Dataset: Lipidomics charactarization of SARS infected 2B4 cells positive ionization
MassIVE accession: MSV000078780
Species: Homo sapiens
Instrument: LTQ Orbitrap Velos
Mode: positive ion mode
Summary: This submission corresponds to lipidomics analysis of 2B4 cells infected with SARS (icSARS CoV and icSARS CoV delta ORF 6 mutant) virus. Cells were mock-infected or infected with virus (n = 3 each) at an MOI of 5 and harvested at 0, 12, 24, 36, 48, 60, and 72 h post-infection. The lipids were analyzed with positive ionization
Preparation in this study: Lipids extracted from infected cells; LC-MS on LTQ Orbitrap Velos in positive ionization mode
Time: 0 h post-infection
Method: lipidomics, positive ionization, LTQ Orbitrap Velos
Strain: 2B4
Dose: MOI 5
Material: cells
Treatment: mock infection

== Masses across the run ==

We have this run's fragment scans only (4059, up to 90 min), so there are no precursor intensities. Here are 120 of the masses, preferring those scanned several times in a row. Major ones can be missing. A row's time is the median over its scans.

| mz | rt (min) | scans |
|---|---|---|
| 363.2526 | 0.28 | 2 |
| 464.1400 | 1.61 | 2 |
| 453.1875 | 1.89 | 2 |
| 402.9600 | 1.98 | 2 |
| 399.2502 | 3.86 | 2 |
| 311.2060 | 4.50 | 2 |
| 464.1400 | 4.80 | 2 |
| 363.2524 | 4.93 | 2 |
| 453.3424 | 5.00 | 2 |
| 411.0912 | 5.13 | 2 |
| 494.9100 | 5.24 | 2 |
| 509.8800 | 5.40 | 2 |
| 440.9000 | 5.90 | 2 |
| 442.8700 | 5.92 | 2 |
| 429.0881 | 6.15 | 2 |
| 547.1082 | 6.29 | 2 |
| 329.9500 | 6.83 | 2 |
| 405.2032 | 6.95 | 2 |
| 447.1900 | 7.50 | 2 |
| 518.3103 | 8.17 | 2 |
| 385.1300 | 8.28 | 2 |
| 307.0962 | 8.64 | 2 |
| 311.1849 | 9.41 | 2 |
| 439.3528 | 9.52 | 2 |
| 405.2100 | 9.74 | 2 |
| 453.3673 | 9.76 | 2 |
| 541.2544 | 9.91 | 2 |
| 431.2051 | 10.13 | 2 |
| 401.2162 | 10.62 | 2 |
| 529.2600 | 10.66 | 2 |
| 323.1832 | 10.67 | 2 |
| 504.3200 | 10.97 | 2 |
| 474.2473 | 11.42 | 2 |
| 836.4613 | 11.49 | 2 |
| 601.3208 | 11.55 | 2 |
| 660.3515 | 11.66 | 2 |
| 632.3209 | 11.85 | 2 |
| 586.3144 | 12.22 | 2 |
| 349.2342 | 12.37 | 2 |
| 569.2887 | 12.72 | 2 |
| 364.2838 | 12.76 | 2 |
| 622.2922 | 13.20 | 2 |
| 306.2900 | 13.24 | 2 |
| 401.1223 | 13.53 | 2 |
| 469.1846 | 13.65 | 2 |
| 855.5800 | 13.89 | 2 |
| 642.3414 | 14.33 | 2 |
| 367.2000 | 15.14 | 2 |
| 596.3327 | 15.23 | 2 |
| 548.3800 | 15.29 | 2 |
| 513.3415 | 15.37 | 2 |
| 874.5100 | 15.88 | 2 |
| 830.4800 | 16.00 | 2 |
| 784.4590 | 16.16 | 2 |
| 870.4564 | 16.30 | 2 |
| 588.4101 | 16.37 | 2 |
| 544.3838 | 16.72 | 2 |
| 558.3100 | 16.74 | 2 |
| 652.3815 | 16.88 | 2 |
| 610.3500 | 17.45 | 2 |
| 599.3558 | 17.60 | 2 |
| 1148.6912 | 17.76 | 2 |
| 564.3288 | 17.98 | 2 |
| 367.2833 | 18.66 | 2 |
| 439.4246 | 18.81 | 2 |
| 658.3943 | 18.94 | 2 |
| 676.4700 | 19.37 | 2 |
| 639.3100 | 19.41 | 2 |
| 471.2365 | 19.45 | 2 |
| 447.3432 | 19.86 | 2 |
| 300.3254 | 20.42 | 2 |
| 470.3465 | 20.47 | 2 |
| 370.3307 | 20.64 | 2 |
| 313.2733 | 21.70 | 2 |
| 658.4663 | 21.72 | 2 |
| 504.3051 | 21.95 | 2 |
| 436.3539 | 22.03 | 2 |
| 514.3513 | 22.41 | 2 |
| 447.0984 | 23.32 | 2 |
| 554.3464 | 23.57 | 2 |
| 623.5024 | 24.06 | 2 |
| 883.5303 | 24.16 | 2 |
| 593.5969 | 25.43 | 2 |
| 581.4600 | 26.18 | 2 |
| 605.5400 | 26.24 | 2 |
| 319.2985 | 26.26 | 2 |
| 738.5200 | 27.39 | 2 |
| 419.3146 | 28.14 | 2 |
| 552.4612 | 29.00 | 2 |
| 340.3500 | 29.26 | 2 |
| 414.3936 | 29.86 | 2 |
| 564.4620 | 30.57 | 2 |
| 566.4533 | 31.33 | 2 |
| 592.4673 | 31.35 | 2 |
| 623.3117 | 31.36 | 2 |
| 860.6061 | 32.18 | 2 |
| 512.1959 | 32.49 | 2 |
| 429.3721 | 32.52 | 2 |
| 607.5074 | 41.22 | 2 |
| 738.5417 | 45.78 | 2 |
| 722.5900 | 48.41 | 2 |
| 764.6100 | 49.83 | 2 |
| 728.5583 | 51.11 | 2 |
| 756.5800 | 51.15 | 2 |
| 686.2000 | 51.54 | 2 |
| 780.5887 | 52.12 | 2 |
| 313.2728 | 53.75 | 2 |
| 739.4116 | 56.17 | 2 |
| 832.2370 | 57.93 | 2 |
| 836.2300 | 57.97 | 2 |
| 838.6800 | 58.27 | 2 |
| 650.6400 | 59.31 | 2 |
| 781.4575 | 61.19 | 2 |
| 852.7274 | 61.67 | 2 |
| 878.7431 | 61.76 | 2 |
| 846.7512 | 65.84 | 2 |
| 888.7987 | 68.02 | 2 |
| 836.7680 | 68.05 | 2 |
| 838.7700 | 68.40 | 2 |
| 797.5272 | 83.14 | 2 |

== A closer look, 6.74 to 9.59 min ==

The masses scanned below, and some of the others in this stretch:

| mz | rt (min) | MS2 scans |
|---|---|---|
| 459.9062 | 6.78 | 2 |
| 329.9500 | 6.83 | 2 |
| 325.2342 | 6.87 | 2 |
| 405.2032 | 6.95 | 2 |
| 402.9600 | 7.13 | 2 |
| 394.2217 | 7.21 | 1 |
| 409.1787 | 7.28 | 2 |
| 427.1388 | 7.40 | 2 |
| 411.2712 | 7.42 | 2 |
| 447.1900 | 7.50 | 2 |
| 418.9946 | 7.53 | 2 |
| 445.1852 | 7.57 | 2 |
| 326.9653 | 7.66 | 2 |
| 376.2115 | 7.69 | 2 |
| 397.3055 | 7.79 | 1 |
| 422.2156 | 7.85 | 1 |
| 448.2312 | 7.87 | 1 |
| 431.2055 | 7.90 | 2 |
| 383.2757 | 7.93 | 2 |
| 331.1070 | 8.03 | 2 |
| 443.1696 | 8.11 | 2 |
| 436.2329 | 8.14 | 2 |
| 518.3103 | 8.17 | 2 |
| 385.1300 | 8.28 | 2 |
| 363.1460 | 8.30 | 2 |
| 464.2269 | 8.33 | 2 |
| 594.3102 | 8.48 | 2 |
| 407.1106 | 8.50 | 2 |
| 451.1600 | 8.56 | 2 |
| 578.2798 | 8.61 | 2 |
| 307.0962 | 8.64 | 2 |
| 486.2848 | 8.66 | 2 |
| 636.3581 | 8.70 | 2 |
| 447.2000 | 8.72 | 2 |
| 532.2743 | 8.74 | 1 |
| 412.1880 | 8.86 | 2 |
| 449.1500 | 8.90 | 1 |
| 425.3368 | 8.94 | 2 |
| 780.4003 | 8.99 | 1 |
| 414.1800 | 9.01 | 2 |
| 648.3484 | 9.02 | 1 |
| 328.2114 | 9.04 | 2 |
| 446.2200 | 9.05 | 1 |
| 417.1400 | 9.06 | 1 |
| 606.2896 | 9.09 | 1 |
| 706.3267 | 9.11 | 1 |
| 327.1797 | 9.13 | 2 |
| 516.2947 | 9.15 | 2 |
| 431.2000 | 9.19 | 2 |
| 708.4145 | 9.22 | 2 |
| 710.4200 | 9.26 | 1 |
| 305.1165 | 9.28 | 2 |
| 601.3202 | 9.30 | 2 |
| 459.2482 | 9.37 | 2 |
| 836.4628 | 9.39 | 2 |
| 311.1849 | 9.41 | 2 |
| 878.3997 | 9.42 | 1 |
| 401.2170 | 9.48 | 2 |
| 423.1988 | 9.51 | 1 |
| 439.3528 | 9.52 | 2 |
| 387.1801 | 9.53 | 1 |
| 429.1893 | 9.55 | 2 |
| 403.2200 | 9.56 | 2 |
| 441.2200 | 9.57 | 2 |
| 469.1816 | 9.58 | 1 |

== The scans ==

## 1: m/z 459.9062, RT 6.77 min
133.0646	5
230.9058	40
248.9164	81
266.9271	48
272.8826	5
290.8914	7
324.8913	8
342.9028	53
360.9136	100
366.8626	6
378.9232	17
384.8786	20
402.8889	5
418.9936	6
Reads as inorganic or metal-containing ion. Estimated probability 0.80.

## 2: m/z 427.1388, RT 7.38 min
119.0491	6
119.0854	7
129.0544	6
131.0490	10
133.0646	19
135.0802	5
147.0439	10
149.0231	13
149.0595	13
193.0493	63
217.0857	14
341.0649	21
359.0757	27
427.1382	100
Best ion formula, uncertain: C23H23O8+. Estimated probability 0.80.
Peaks: m/z 119.0491 C8H7O+; m/z 119.0854 C9H11+; m/z 129.0544 C6H9O3+; m/z 131.0490 C9H7O+; m/z 133.0646 C9H9O+; m/z 135.0802 C9H11O+; m/z 147.0439 C9H7O2+; m/z 149.0231 C8H5O3+; m/z 149.0595 C9H9O2+; m/z 193.0493 C10H9O4+; m/z 217.0857 C13H13O3+; m/z 341.0649 C18H13O7+ loss of C5H10O; m/z 359.0757 C18H15O8+ loss of C5H8; m/z 427.1382 C23H23O8+ (precursor)

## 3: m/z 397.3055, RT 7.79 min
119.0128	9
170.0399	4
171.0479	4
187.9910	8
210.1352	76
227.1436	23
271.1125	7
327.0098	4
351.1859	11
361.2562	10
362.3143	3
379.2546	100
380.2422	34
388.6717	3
Ion formula C22H41N2O4+; adduct and structure open. This scan alone may not settle the call. Much of the strong signal is not assigned to this ion.

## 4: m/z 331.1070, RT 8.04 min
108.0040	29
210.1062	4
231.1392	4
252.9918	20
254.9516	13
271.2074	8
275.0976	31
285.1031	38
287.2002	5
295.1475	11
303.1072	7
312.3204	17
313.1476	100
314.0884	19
Best ion formula, uncertain: C20H15N2O3+. This scan alone may not settle the call. Much of the strong signal is not assigned to this ion.

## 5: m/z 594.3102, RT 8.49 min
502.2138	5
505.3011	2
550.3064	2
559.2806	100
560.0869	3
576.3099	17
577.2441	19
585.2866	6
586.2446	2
Ion formula C27H48NO13+; adduct and structure open. This scan alone may not settle the call.

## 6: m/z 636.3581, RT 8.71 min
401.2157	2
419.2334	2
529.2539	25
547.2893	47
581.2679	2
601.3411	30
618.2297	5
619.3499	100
Ion formula C30H54NO13+; adduct and structure open. This scan alone may not settle the call. Much of the strong signal is not assigned to this ion.

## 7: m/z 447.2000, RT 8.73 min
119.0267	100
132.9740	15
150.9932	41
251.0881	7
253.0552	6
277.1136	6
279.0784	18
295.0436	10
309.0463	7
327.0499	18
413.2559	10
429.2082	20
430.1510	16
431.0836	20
Ion formula C24H31O8+; adduct and structure open. This scan alone may not settle the call. Much of the strong signal is not assigned to this ion.

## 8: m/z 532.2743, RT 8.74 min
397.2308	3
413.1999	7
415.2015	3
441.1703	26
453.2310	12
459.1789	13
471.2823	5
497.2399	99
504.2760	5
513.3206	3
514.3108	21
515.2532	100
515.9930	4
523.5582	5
Best ion formula, uncertain: C25H42NO11+. Another ion of the same compound would help confirm this.

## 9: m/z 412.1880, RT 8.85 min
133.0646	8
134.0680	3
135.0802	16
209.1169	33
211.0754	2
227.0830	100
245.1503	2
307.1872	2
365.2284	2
Likely CC(C)(c1ccc(OCC(O)CO)cc1)c1ccc(OCC(O)CCl)cc1 (C21H27ClO5, [M+NH4]+). Estimated probability 0.84.
Peaks: m/z 133.0646 C9H9O+; m/z 135.0802 C9H11O+; m/z 209.1169 C12H17O3+ from *C(C)(C)c1ccc(OCC(O)CO)cc1; m/z 227.0830 C12H16ClO2+ from *C(C)(C)c1ccc(OCC(O)CCl)cc1
Possible structures for C21H27ClO5 [M+NH4]+ (probability): CC(C)(c1ccc(OCC(O)CO)cc1)c1ccc(OCC(O)CCl)cc1: 84%; none of these: 16%

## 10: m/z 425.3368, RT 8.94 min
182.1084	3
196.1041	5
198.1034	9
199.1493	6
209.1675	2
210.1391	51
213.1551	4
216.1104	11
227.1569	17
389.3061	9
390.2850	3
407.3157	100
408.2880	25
Best ion formula, uncertain: C24H45N2O4+. This scan alone may not settle the call. Much of the strong signal is not assigned to this ion.

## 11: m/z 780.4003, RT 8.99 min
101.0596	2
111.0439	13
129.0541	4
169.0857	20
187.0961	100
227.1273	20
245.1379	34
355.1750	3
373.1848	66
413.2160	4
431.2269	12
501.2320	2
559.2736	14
C36H62NO17+; most likely C36H58O17 as [M+NH4]+. No structure assigned. Estimated probability 0.75.
Peaks: m/z 111.0439 C6H7O2+; m/z 169.0857 C9H13O3+; m/z 187.0961 C9H15O4+; m/z 227.1273 C12H19O4+; m/z 245.1379 C12H21O5+; m/z 373.1848 C18H29O8+; m/z 431.2269 C21H35O9+; m/z 559.2736 C27H43O12+

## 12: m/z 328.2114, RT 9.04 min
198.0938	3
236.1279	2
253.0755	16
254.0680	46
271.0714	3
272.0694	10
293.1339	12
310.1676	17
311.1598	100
Best ion formula, uncertain: C17H30NO5+. This scan alone may not settle the call. Much of the strong signal is not assigned to this ion.

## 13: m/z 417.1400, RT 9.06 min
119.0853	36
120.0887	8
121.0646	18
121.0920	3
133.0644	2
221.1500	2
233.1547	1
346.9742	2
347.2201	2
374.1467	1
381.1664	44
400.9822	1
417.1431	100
Low-mass fragments fit 121.0646 C8H9O+, 119.0853 C9H11+.

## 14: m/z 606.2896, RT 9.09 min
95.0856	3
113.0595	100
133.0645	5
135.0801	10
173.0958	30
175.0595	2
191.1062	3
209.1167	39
C31H44NO11+; most likely C31H40O11 as [M+NH4]+. No structure assigned. Estimated probability 0.80. Likely class: Benzene and substituted derivatives.
Peaks: m/z 113.0595 C6H9O2+; m/z 133.0645 C9H9O+; m/z 135.0801 C9H11O+; m/z 173.0958 C12H13O+; m/z 209.1167 C12H17O3+

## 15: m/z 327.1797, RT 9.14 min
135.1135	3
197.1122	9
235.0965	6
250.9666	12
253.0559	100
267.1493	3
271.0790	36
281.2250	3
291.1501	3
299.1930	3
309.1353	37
Best ion formula, uncertain: C17H27O6+. This scan alone may not settle the call. Much of the strong signal is not assigned to this ion.

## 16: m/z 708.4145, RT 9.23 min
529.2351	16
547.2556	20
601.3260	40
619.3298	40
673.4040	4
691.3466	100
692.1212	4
Ion formula C34H62NO14+; adduct and structure open. This scan alone may not settle the call. Much of the strong signal is not assigned to this ion.

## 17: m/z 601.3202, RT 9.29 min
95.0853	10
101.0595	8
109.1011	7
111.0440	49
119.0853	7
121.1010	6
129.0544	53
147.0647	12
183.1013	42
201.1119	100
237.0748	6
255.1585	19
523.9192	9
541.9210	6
[M+H]+ of C30H48O12; probably (AA-BD)3 cyclic, O=C1CCCCC(=O)OCCCCOC(=O)CCCCC(=O)OCCCCOC(=O)CCCCC(=O)OCCCCO1 or a near isomer. Estimated probability 0.74. Likely class: Carboxylic acids and derivatives.
Peaks: m/z 95.0853 C7H11+; m/z 101.0595 C5H9O2+; m/z 109.1011 C8H13+; m/z 111.0440 C6H7O2+; m/z 119.0853 C9H11+; m/z 121.1010 C9H13+; m/z 129.0544 C6H9O3+; m/z 147.0647 C6H11O4+; m/z 183.1013 C10H15O3+; m/z 201.1119 C10H17O4+; m/z 237.0748 C12H13O5+; m/z 255.1585 C14H23O4+
Possible structures for C30H48O12 [M+H]+ (probability): (AA-BD)3 cyclic, O=C1CCCCC(=O)OCCCCOC(=O)CCCCC(=O)OCCCCOC(=O)CCCCC(=O)OCCCCO1: 39%; none of these: 61%

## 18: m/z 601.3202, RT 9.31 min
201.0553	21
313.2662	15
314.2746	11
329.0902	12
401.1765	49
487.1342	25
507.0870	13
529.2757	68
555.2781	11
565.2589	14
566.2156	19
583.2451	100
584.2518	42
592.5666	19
Ion formula C30H49O12+; adduct and structure open. This scan alone may not settle the call. Much of the strong signal is not assigned to this ion.

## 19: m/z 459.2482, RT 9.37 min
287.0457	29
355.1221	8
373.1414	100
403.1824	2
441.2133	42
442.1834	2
Ion formula C25H35N2O6+; adduct and structure open. This scan alone may not settle the call.

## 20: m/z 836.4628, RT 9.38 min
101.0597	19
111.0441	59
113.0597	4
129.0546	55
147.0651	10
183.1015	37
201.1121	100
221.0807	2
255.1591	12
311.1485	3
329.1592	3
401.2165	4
C40H70NO17+; most likely C40H66O17 as [M+NH4]+. No structure assigned. Estimated probability 0.81.
Peaks: m/z 101.0597 C5H9O2+; m/z 111.0441 C6H7O2+; m/z 129.0546 C6H9O3+; m/z 147.0651 C6H11O4+; m/z 183.1015 C10H15O3+; m/z 201.1121 C10H17O4+; m/z 255.1591 C14H23O4+
Possible structures for C40H66O17 [M+NH4]+ (probability): O=C(O)CCCCC(=O)OCCCCOC(=O)CCCCC(=O)OCCCCOC(=O)CCCCC(=O)OCCCCOC(=O)CCCCC(=O)OCCCCO (in silico): 20%; none of these: 80%

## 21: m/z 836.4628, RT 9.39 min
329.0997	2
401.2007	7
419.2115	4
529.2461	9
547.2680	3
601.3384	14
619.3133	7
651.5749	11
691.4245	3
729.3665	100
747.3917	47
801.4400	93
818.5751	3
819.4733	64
Best ion formula, uncertain: C40H70NO17+. This scan alone may not settle the call. Much of the strong signal is not assigned to this ion.

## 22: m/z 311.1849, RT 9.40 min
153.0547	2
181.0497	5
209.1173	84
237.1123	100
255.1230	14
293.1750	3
C17H27O5+; most likely C17H26O5 as [M+H]+. No structure assigned. Estimated probability 0.83.
Peaks: m/z 181.0497 C9H9O4+ loss of C8H18O; m/z 209.1173 C12H17O3+ loss of C5H10O2; m/z 237.1123 C13H17O4+ loss of C4H10O; m/z 255.1230 C13H19O5+ loss of C4H8

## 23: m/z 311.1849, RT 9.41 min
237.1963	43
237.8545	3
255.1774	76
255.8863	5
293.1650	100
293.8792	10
Best ion formula, uncertain: C17H27O5+. This scan alone may not settle the call. Much of the strong signal is not assigned to this ion.

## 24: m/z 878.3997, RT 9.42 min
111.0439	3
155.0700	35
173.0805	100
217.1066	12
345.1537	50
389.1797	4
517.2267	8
Best ion formula, uncertain: C40H64NO20+. Estimated probability 0.68.
Peaks: m/z 155.0700 C8H11O3+; m/z 173.0805 C8H13O4+; m/z 217.1066 C10H17O5+; m/z 345.1537 C16H25O8+; m/z 517.2267 C24H37O12+

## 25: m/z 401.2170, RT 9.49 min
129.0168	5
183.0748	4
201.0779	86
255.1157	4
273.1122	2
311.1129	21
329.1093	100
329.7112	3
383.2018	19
Ion formula C20H33O8+; adduct and structure open. This scan alone may not settle the call. Much of the strong signal is not assigned to this ion.

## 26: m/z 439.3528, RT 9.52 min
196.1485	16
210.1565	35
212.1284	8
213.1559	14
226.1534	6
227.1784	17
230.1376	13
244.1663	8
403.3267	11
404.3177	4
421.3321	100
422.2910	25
Ion formula C25H47N2O4+; adduct and structure open. This scan alone may not settle the call. Much of the strong signal is not assigned to this ion.

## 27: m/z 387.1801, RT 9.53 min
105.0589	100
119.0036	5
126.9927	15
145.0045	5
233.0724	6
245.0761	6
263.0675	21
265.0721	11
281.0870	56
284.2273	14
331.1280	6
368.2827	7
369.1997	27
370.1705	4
Best ion formula, uncertain: C22H27O6+. This scan alone may not settle the call. Much of the strong signal is not assigned to this ion.

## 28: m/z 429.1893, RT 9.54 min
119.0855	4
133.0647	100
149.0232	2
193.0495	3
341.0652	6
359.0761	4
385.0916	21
C24H29O7+; most likely C24H28O7 as [M+H]+. No structure assigned. Estimated probability 0.71.
Peaks: m/z 133.0647 C9H9O+

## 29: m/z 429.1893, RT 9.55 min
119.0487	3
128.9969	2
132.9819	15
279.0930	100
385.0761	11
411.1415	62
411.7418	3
Ion formula C24H29O7+; adduct and structure open. This scan alone may not settle the call. Much of the strong signal is not assigned to this ion.

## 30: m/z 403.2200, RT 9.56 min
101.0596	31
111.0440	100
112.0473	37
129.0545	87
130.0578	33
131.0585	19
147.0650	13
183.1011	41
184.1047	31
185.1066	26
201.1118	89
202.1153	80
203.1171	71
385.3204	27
Reads as magnesium adduct ion (MgC16H35N4O4S+). Estimated probability 0.52.

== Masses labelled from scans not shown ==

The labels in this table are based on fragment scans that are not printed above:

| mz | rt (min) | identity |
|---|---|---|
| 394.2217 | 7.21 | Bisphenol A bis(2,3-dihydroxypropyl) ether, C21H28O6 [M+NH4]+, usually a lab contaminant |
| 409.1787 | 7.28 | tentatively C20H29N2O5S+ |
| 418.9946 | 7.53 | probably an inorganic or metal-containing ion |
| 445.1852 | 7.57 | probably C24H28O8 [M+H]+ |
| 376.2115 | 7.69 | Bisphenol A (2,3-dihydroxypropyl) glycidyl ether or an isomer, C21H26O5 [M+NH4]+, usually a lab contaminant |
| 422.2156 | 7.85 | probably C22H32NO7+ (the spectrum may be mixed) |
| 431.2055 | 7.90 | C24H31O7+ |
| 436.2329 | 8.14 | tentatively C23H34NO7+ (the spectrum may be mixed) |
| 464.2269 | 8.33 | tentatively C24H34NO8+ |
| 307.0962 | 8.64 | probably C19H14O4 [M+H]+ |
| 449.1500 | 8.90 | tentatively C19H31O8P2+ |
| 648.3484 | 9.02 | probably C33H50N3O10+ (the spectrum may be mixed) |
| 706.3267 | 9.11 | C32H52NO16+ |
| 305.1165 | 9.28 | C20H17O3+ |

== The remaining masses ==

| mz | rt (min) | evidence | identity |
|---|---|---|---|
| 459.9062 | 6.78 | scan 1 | probably an inorganic or metal-containing ion |
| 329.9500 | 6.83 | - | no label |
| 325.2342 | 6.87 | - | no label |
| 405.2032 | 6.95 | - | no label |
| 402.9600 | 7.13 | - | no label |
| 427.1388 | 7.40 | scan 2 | tentatively C23H23O8+ |
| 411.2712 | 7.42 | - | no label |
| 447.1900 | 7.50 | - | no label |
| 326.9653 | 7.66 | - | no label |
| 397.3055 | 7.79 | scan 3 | probably C22H41N2O4+ (the spectrum may be mixed) |
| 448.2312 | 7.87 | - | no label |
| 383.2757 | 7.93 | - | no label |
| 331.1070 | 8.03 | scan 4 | tentatively C20H15N2O3+ (the spectrum may be mixed) |
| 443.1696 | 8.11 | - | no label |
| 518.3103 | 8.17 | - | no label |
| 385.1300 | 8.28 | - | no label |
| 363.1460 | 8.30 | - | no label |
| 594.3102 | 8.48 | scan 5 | probably C27H48NO13+ |
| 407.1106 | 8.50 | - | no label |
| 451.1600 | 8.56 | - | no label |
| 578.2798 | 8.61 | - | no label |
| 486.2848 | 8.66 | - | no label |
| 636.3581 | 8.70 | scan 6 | probably C30H54NO13+ (the spectrum may be mixed) |
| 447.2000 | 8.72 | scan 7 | probably C24H31O8+ (the spectrum may be mixed) |
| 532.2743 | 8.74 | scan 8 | tentatively C25H42NO11+ |
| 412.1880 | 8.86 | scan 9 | likely CC(C)(c1ccc(OCC(O)CO)cc1)c1ccc(OCC(O)CCl)cc1, C21H27ClO5 [M+NH4]+ |
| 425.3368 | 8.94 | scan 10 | tentatively C24H45N2O4+ (the spectrum may be mixed) |
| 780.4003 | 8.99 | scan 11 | probably C36H58O17 [M+NH4]+ |
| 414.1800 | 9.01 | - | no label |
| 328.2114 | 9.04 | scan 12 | tentatively C17H30NO5+ (the spectrum may be mixed) |
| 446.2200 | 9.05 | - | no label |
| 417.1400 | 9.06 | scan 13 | no label |
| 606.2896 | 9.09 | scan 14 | probably C31H40O11 [M+NH4]+ |
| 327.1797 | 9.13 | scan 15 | tentatively C17H27O6+ (the spectrum may be mixed) |
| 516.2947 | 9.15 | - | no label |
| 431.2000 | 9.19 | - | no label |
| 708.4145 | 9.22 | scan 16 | probably C34H62NO14+ (the spectrum may be mixed) |
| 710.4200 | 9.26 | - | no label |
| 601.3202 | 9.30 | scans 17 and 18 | likely (AA-BD)3 cyclic or an isomer, C30H48O12 [M+H]+, usually a lab contaminant |
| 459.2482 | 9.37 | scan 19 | probably C25H35N2O6+ |
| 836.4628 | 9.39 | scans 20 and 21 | probably C40H66O17 [M+NH4]+ |
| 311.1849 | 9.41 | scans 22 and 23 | probably C17H26O5 [M+H]+ |
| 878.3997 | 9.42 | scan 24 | tentatively C40H64NO20+ |
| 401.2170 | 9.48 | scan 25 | probably C20H33O8+ (the spectrum may be mixed) |
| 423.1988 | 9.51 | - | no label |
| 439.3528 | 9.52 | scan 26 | probably C25H47N2O4+ (the spectrum may be mixed) |
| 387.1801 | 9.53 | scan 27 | tentatively C22H27O6+ (the spectrum may be mixed) |
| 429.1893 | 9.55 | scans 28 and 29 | probably C24H28O7 [M+H]+ |
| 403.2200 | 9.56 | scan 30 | probably a magnesium adduct ion |
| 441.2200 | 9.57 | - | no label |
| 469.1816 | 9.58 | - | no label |